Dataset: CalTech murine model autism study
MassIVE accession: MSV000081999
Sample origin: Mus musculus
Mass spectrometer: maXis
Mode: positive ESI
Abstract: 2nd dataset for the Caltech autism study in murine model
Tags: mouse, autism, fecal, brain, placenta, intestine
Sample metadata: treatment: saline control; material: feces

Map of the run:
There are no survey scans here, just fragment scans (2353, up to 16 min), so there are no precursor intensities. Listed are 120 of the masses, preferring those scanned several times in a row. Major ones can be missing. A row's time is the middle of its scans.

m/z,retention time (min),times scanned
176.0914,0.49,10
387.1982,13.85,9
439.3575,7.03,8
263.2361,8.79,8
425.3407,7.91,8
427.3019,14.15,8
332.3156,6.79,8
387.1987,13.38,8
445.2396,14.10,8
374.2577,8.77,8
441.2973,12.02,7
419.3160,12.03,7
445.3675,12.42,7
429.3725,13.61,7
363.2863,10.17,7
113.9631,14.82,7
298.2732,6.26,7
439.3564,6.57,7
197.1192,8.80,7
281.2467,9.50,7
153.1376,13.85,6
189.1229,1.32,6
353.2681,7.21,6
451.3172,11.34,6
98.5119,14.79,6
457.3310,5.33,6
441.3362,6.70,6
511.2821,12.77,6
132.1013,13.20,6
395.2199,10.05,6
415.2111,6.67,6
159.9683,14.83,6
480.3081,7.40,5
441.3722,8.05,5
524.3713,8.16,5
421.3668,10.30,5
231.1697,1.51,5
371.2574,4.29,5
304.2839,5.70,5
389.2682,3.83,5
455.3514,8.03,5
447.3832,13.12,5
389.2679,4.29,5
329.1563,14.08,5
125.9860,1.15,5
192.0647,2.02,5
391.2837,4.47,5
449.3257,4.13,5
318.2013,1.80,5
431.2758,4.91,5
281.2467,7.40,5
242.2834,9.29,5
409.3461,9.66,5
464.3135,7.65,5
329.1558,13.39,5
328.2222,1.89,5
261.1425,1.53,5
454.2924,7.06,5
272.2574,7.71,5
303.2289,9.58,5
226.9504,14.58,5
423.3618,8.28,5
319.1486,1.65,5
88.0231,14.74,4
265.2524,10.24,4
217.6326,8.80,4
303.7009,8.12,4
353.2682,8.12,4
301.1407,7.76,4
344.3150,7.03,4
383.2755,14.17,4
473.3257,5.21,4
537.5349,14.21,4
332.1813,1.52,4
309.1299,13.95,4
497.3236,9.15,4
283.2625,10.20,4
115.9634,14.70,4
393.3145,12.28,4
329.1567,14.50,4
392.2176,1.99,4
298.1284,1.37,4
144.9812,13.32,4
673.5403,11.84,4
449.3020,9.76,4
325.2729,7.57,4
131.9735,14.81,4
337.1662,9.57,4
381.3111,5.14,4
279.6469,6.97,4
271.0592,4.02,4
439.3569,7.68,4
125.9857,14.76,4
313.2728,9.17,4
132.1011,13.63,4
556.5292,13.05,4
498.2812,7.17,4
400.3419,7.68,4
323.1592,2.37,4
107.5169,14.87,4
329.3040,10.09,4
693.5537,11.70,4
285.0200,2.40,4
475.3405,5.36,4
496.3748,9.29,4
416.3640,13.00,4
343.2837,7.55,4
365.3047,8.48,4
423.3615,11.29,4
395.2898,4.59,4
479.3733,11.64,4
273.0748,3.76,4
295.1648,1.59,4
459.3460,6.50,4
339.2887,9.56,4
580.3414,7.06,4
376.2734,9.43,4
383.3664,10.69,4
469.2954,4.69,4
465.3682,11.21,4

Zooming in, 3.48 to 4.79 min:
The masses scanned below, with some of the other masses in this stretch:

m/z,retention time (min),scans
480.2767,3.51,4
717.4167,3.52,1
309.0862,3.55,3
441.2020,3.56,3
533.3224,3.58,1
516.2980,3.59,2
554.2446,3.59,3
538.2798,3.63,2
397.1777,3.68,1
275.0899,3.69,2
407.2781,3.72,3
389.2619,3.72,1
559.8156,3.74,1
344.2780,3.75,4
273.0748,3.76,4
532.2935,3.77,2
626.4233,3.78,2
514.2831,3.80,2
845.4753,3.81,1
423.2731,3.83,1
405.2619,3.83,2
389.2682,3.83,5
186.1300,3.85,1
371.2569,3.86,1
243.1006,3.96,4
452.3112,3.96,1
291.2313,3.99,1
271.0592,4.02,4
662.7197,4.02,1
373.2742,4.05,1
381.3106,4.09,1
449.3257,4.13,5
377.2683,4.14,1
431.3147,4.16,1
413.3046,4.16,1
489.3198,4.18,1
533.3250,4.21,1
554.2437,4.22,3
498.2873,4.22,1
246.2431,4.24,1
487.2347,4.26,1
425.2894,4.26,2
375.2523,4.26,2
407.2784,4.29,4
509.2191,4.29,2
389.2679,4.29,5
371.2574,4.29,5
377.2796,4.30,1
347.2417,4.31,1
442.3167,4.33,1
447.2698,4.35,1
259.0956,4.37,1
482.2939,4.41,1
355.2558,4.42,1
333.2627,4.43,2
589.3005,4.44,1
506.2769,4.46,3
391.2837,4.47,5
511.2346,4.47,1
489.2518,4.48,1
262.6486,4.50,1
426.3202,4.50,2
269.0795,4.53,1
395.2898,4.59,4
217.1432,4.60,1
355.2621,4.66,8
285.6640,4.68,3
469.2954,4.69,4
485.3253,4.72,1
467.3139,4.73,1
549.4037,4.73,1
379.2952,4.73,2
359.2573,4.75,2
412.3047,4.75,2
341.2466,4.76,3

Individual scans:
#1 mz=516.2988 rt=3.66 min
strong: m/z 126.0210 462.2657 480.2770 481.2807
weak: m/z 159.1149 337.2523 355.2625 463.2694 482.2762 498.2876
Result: C26H45NO7S, [M+H]+: taurohyocholic acid or an isomer (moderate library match). CC(CCC(=O)NCCS(=O)(=O)O)C1CCC2C3C(O)C(O)C4CC(O)CCC4(C)C3CCC12C.
Peaks: 498.2876 = C26H44NO6S+; 480.2770 = C26H42NO5S+; 462.2657 = C26H40NO4S+; 355.2625 = C24H35O2+; 337.2523 = C24H33O+; 126.0210 = C2H8NO3S+

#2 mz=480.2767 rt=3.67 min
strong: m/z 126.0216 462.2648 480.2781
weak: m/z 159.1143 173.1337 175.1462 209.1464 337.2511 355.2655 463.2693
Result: Elutes with scan 1, and the two masses fit one molecule, C26H45NO7S, as [M+H]+ there and [M+H-2H2O]+ here. The ion is then C26H42NO5S+.
Peaks: 462.2648 = C26H40NO4S+; 355.2655 = C21H39O2S+; 337.2511 = C24H33O+; 126.0216 = C2H8NO3S+

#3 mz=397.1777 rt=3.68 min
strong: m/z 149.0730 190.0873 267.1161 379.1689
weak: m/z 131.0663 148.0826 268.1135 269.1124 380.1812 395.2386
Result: Likely formula C19H28N2O5S ([M+H]+, ion C19H29N2O5S+). (p = 0.94).
Ranked candidates for C19H28N2O5S [M+H]+: CC(C)(CO)C(O)C(=O)NCCC(=O)NCCSC(=O)Cc1ccccc1 (in silico) 0.22; something else 0.78
Peaks: 269.1124 = C12H17N2O5+; 268.1135 = C17H18NS+; 267.1161 = C13H19N2O2S+; 149.0730 = C5H13N2OS+

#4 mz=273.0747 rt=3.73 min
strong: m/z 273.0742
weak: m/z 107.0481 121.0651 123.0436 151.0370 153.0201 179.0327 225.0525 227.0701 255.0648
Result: Ion formula C15H13O5+; adduct and structure open. (p = 0.99).
Ranked candidates for C15H12O5 [M+H]+: 7,8-dihydroxy-3-(2-hydroxyphenyl)-2,3-dihydrochromen-4-one, O=C1c2ccc(O)c(O)c2OCC1c1ccccc1O 0.13; 6-Hydroxydihydrodaidzein, O=C1c2cc(O)c(O)cc2OCC1c1ccc(O)cc1 0.08; BIDD:ER0071, O=C1c2c(O)cc(O)cc2OCC1c1ccc(O)cc1 0.07; 8-Hydroxydihydrodaidzein, O=C1c2ccc(O)c(O)c2OCC1c1ccc(O)cc1 0.05; something else 0.67
Peaks: 273.0742 = C15H13O5+ (precursor); 255.0648 = C15H11O4+; 227.0701 = C14H11O3+; 179.0327 = C9H7O4+; 123.0436 = C7H7O2+; 121.0651 = C8H9O+; 107.0481 = C7H7O+

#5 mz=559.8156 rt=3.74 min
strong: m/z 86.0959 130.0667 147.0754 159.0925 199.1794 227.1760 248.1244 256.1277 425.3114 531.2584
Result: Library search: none. No confident formula. By mass alone: 147.0754 C5H11N2O3+, 86.0959 C5H12N+. Commonly read as 86.0959 (leucine or isoleucine immonium), though other structures fit.

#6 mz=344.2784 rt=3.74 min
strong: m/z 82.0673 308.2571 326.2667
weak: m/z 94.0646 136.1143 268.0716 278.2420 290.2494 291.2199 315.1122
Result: Ion formula C19H38NO4+; adduct and structure open. (p = 0.99).
Peaks: 326.2667 = C19H36NO3+; 308.2571 = C19H34NO2+; 94.0646 = C6H8N+

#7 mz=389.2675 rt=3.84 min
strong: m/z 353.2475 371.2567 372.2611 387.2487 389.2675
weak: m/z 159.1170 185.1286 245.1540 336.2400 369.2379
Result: Likely formula C24H36O4 ([M+H]+, ion C24H37O4+). (p = 0.90). Likely class: Steroids and steroid derivatives.
Ranked candidates for C24H36O4 [M+H]+: 3,12-Diketocholanic acid, CC(CCC(=O)O)C1CCC2C3CCC4CC(=O)CCC4(C)C3CC(=O)C12C 0.33; 3beta-Hydroxy-11-oxo-5beta-chol-8-en-24-oic Acid, CC(CCC(=O)O)C1CCC2C3=C(C(=O)CC21C)C1(C)CCC(O)CC1CC3 0.06; 7alpha-hydroxy-3-oxochol-4-en-24-oate, CC(CCC(=O)O)C1CCC2C3C(O)CC4=CC(=O)CCC4(C)C3CCC12C 0.05; 3beta-Hydroxy-7-oxochol-5-en-24-oic Acid, CC(CCC(=O)O)C1CCC2C3C(=O)C=C4CC(O)CCC4(C)C3CCC12C 0.03; something else 0.53
Peaks: 389.2675 = C24H37O4+ (precursor); 371.2567 = C24H35O3+; 353.2475 = C24H33O2+; 159.1170 = C12H15+

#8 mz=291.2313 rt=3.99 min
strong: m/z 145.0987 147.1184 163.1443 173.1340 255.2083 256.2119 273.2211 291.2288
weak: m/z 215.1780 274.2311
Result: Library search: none. No confident formula. Mass differences fit H2O to 273.2211.

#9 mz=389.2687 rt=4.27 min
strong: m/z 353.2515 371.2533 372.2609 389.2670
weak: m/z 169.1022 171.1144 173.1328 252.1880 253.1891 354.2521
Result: Ion formula C24H37O4+; adduct and structure open. Possibly formed in the source.

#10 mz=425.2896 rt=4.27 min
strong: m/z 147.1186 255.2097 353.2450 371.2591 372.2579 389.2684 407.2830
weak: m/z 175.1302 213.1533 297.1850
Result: Best ion formula, uncertain: C24H41O6+. This ion alone may not settle the call.

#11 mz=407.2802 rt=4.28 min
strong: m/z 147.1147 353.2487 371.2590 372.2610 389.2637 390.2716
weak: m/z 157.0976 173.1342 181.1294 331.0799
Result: Best ion formula, uncertain: C24H39O5+. A better scan would help confirm this. Much of the strong signal is not assigned to this ion.

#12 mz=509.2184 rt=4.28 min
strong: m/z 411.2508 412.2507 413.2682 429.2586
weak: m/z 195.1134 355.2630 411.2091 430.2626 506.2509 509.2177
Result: Best ion formula, uncertain: C24H38NaO8S+.

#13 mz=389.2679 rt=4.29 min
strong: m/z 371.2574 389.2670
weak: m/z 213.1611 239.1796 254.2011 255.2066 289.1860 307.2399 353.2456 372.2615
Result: Ion formula C24H37O4+; adduct and structure open. Possibly formed in the source. (p = 0.99).
Peaks: 389.2670 = C24H37O4+ (precursor); 371.2574 = C24H35O3+; 353.2456 = C24H33O2+; 307.2399 = C23H31+

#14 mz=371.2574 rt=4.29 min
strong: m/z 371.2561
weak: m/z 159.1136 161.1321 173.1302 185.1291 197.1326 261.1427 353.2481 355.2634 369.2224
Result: Ion formula C24H35O3+; adduct and structure open.

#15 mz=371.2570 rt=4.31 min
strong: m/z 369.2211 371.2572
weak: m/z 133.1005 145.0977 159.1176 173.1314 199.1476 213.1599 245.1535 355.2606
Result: Ion formula C24H35O3+; adduct and structure open. A better scan would help confirm this.

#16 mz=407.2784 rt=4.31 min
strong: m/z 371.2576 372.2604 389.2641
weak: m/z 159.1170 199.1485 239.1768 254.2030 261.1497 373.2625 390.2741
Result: Likely formula C24H38O5 ([M+H]+, ion C24H39O5+). A better scan would help confirm this. (p = 0.76).
Ranked candidates for C24H38O5 [M+H]+: 3-alpha-7-beta-12-keto, CC(CCC(=O)O)C1CCC2C3C(O)CC4CC(O)CCC4(C)C3CC(=O)C12C 0.06; 7-Ketodeoxycholic acid, CC(CCC(=O)O)C1CCC2C3C(=O)CC4CC(O)CCC4(C)C3CC(O)C12C 0.03; CC(CCC(=O)O)C1CCC2C(CC=O)C(C3(C)CCC(O)CC3=O)CCC12C 0.03; something else 0.88
Peaks: 390.2741 = C24H38O4+•; 371.2576 = C24H35O3+; 159.1170 = C12H15+

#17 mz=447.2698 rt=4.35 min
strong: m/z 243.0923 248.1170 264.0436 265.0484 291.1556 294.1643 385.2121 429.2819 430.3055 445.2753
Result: Best ion formula, uncertain: C24H40NaO6+. This ion alone may not settle the call. Much of the strong signal is not assigned to this ion.

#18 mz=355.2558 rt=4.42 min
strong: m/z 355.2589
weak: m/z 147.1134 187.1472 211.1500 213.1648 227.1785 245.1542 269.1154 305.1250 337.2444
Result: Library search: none. No confident formula. Mass differences fit H2O to 337.2444.

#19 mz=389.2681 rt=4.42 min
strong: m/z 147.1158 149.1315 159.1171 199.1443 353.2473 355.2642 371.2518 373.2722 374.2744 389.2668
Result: Elutes with scan 16, and the two masses fit one molecule, C24H38O5, as [M+H]+ there and [M+H-H2O]+ here. The ion is then C24H37O4+.

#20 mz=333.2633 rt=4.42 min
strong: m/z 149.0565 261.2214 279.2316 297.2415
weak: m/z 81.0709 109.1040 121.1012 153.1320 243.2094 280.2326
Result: Likely formula C18H36O5 ([M+H]+, ion C18H37O5+). A better scan would help confirm this. (p = 0.81).
Peaks: 297.2415 = C18H33O3+; 279.2316 = C18H31O2+; 243.2094 = C18H27+; 121.1012 = C9H13+

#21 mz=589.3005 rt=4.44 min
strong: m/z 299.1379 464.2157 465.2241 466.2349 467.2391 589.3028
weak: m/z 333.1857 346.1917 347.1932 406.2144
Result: Likely formula C33H40N4O6 ([M+H]+, ion C33H41N4O6+). (p = 0.81).
Ranked candidates for C33H40N4O6 [M+H]+: CC=C1C(=CC2=NC(=Cc3[nH]c(CC4NC(=O)C(CC)=C4C)c(C)c3CCC(=O)O)C(CCC(=O)O)=C2C)NC(=O)C1C (in silico) 0.13; something else 0.87
Peaks: 589.3028 = C33H41N4O6+ (precursor); 466.2349 = C31H32NO3+; 464.2157 = C26H30N3O5+; 406.2144 = C29H28NO+; 346.1917 = C24H26O2+•; 299.1379 = C17H19N2O3+

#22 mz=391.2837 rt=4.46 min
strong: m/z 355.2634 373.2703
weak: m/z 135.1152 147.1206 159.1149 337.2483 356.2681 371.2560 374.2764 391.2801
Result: Ion formula C24H39O4+; adduct and structure open. A better scan would help confirm this.

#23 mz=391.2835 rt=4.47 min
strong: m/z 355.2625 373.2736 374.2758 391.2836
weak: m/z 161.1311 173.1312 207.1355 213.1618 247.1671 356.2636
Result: Ion formula C24H39O4+; adduct and structure open. (p = 1.00). Likely class: Steroids and steroid derivatives.
Ranked candidates: 3beta-Hydroxy-11-oxo-5beta-cholan-24-oic Acid, CC(CCC(=O)O)C1CCC2C3CCC4CC(O)CCC4(C)C3C(=O)CC12C as [M+H]+ 0.06; cholic acid, CC(CCC(=O)O)C1CCC2C3C(O)CC4CC(O)CCC4(C)C3CC(O)C12C as [M+H-H2O]+ 0.04; 3a,7k-chenodeoxy-cholic-acid, CC(CCC(=O)O)C1CCC2C3C(=O)CC4CC(O)CCC4(C)C3CCC12C as [M+H]+ 0.04; something else 0.86
Peaks: 391.2836 = C24H39O4+ (precursor); 373.2736 = C24H37O3+; 355.2625 = C24H35O2+; 173.1312 = C13H17+; 161.1311 = C12H17+

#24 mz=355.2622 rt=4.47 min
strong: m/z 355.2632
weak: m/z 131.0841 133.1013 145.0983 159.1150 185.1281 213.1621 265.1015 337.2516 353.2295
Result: Best ion formula, uncertain: C24H35O2+. Possibly formed in the source.

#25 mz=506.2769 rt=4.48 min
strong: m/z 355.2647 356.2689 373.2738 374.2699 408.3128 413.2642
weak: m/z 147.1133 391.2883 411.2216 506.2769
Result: Best ion formula, uncertain: C24H44NO8S+.

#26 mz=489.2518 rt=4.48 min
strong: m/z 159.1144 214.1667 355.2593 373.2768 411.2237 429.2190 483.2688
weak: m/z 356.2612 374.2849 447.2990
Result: Best ion formula, uncertain: C24H41O8S+. This ion alone may not settle the call. Much of the strong signal is not assigned to this ion.

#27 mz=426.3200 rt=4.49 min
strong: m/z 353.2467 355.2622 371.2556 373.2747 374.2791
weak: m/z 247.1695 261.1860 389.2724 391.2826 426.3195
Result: Best ion formula, uncertain: C24H44NO5+. A better scan would help confirm this.

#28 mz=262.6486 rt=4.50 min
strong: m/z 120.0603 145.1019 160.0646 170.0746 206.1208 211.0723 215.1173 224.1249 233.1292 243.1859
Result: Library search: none. No confident formula.

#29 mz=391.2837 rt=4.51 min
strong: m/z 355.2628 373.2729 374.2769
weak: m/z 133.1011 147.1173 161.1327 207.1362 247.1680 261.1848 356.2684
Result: Formula C24H40O5, ion [M+H-H2O]+. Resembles cholic acid (CC(CCC(=O)O)C1CCC2C3C(O)CC4CC(O)CCC4(C)C3CC(O)C12C) but not peak for peak; possibly an isomer.
Peaks: 373.2729 = C24H37O3+; 355.2628 = C24H35O2+; 247.1680 = C16H23O2+; 207.1362 = C13H19O2+; 161.1327 = C12H17+; 133.1011 = C10H13+

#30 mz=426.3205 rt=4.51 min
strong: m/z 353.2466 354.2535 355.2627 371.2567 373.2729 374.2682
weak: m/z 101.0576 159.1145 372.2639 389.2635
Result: Elutes with scan 29, and the two masses fit one molecule, C24H40O5, as [M+H-H2O]+ there and [M+NH4]+ here. The ion is then C24H44NO5+.

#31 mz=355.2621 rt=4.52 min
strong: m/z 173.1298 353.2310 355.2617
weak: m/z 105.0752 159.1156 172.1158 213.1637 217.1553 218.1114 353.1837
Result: Best ion formula, uncertain: C24H35O2+.

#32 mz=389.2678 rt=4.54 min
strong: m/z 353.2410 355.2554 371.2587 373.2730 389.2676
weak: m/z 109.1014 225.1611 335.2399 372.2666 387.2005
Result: This mass peaks at the same time as that of scan 16, and together they fit one molecule, C24H38O5, as [M+H]+ there and [M+H-H2O]+ here. That would make the ion C24H37O4+.

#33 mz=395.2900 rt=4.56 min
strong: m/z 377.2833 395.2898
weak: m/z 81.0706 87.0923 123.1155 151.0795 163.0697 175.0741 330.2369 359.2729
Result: Best ion formula, uncertain: C22H39N2O4+. A better scan would help confirm this.

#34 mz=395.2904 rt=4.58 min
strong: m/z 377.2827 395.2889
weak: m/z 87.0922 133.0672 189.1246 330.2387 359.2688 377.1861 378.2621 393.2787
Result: Best ion formula, uncertain: C22H39N2O4+. A better scan would help confirm this.

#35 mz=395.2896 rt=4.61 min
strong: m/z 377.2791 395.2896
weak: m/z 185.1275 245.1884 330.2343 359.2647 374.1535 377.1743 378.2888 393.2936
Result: Best ion formula, uncertain: C22H39N2O4+. (p = 0.84).
Peaks: 395.2896 = C22H39N2O4+ (precursor); 377.2791 = C22H37N2O3+; 245.1884 = C17H25O+; 185.1275 = C9H17N2O2+

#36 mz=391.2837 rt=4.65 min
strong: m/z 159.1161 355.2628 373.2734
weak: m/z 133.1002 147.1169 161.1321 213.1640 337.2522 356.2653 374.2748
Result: [M+H-H2O]+ of C24H40O5; probably cholic acid, CC(CCC(=O)O)C1CCC2C3C(O)CC4CC(O)CCC4(C)C3CC(O)C12C or a near isomer. (p = 0.76).
Ranked candidates: cholic acid, CC(CCC(=O)O)C1CCC2C3C(O)CC4CC(O)CCC4(C)C3CC(O)C12C as [M+H-H2O]+ 0.28; CC(CCC(=O)O)C1CCC2C3CCC4CC(O)CCC4(C)C34OC4CC12C as [M+H]+ 0.04; 3beta-Hydroxy-11-oxo-5beta-cholan-24-oic Acid, CC(CCC(=O)O)C1CCC2C3CCC4CC(O)CCC4(C)C3C(=O)CC12C as [M+H]+ 0.04; CC(CCC(=O)O)C1CCC2C3C(O)CC4CC(O)CCC4(C)C3C(O)CC12C as [M+H-H2O]+ 0.04; 3alpha,12alpha,15alpha-Trihydroxy-5beta-cholan-24-oic Acid, CC(CCC(=O)O)C1CC(O)C2C3CCC4CC(O)CCC4(C)C3CC(O)C12C as [M+H-H2O]+ 0.04; something else 0.56
Peaks: 373.2734 = C24H37O3+; 355.2628 = C24H35O2+; 337.2522 = C24H33O+; 161.1321 = C12H17+; 159.1161 = C12H15+; 147.1169 = C11H15+; 133.1002 = C10H13+

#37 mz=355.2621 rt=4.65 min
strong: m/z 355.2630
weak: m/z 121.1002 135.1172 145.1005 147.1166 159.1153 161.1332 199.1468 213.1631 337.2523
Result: Likely formula C24H38O4 ([M+H-2H2O]+, ion C24H35O2+). (p = 0.82).
Ranked candidates for C24H38O4 [M+H-2H2O]+: Apocholic acid, CC(CCC(=O)O)C1CCC2=C3CCC4CC(O)CCC4(C)C3CC(O)C21C 0.14; CC(CCC(=O)O)C1CCC2C3C(O)CC4CCC=CC4(C)C3CC(O)C12C 0.08; something else 0.78
Peaks: 355.2630 = C24H35O2+ (precursor); 337.2523 = C24H33O+; 213.1631 = C16H21+; 199.1468 = C15H19+; 159.1153 = C12H15+; 147.1166 = C11H15+; 145.1005 = C11H13+; 135.1172 = C10H15+; 121.1002 = C9H13+

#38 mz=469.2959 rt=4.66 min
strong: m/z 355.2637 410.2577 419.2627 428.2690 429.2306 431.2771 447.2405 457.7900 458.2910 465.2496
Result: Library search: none. No confident formula.

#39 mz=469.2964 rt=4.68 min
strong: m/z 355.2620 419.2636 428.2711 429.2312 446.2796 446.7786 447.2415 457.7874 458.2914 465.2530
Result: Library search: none. No confident formula.

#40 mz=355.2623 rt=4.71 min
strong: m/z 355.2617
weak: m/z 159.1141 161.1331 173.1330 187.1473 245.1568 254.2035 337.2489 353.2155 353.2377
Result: Ion formula C24H35O2+; adduct and structure open.

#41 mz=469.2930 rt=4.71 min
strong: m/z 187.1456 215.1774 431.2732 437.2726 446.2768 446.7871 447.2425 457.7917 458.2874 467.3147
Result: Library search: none. No confident formula.

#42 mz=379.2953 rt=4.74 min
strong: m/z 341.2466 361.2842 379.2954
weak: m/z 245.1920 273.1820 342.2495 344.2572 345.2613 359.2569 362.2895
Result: Best ion formula, uncertain: C22H39N2O3+. A better scan would help confirm this.

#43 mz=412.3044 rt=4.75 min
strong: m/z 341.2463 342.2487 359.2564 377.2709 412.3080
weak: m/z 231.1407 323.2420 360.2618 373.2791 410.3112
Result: Ion formula C23H42NO5+; adduct and structure open. (p = 0.99).
Ranked candidates for C23H38O5 [M+NH4]+: Norcholic acid, CC(CC(=O)O)C1CCC2C3C(O)CC4CC(O)CCC4(C)C3CC(O)C12C 0.32; something else 0.68
Peaks: 412.3080 = C23H42NO5+ (precursor); 359.2564 = C23H35O3+; 341.2463 = C23H33O2+

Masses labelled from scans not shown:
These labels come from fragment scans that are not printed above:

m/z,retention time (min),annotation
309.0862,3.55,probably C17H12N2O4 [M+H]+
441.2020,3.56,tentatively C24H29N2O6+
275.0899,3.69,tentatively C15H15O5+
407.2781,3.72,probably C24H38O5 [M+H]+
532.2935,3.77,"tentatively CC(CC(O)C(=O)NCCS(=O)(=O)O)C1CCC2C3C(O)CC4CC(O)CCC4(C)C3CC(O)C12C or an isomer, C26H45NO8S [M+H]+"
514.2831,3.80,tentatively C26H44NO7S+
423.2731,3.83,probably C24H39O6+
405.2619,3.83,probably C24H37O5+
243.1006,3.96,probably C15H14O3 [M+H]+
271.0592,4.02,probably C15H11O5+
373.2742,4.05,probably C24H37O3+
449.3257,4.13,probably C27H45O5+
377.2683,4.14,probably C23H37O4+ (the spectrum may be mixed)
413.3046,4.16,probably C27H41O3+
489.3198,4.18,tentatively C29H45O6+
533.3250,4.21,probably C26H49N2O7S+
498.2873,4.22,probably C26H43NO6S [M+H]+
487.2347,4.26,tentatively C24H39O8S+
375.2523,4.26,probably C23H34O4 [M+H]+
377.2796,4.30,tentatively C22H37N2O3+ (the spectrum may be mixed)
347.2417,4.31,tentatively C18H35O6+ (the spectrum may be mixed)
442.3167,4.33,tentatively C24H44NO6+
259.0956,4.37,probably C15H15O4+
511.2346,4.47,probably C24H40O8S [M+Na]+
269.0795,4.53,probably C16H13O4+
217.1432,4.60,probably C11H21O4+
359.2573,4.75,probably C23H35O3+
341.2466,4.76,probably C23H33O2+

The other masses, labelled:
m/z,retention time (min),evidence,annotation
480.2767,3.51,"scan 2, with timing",probably [M+H-2H2O]+ of the molecule that gives 516.2980 (tentatively taurohyocholic acid or an isomer)
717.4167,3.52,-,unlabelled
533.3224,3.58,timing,probably [M+NH4]+ of the molecule that gives 516.2980 (tentatively taurohyocholic acid or an isomer)
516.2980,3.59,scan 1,"tentatively taurohyocholic acid or an isomer, C26H45NO7S [M+H]+"
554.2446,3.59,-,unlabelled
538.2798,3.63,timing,probably [M+Na]+ of the molecule that gives 516.2980 (tentatively taurohyocholic acid or an isomer)
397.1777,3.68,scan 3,probably C19H28N2O5S [M+H]+
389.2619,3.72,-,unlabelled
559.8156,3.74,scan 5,unlabelled
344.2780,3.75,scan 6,C19H38NO4+
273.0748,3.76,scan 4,C15H13O5+
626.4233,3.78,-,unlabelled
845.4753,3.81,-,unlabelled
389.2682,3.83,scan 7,probably C24H36O4 [M+H]+
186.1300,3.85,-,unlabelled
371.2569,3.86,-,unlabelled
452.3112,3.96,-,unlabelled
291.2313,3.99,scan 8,unlabelled
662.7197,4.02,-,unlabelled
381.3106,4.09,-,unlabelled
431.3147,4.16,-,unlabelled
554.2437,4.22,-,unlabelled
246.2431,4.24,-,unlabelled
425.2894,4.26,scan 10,tentatively C24H41O6+
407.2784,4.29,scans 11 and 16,probably C24H38O5 [M+H]+
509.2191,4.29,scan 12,tentatively C24H38NaO8S+
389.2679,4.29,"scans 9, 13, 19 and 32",probably C24H36O4 [M+H]+
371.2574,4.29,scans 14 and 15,probably C24H35O3+
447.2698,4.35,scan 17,tentatively C24H40NaO6+ (the spectrum may be mixed)
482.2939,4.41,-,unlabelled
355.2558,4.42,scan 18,unlabelled
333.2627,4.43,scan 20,probably C18H36O5 [M+H]+
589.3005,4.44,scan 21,probably C33H40N4O6 [M+H]+
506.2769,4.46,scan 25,tentatively C24H44NO8S+
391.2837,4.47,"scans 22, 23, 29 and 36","likely cholic acid or an isomer, C24H40O5 [M+H-H2O]+"
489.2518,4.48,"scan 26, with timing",probably [M+H]+ of the molecule that gives 511.2346 (C24H40O8S)
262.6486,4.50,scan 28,unlabelled
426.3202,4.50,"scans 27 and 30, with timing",probably [M+NH4]+ of the molecule that gives 391.2837 (likely cholic acid or an isomer)
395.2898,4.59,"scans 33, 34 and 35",tentatively C22H39N2O4+
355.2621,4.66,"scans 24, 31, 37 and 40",probably C24H38O4 [M+H-2H2O]+
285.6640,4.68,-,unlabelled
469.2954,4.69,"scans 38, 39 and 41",unlabelled
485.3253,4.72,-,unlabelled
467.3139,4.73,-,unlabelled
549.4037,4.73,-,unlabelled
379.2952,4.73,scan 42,tentatively C22H39N2O3+
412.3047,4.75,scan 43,C23H42NO5+

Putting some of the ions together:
- At 3.59 min, 4 masses probably come from one molecule, tentatively taurohyocholic acid or an isomer (C26H45NO7S): 516.2980 [M+H]+, 538.2798 [M+Na]+, 533.3224 [M+NH4]+ and 480.2767 [M+H-2H2O]+.
- At 4.47 min, 2 masses probably come from one molecule, likely cholic acid or an isomer (C24H40O5): 391.2837 [M+H-H2O]+ and 426.3202 [M+NH4]+.
- At 4.47 min, 2 masses probably come from one molecule, C24H40O8S: 511.2346 [M+Na]+ and 489.2518 [M+H]+.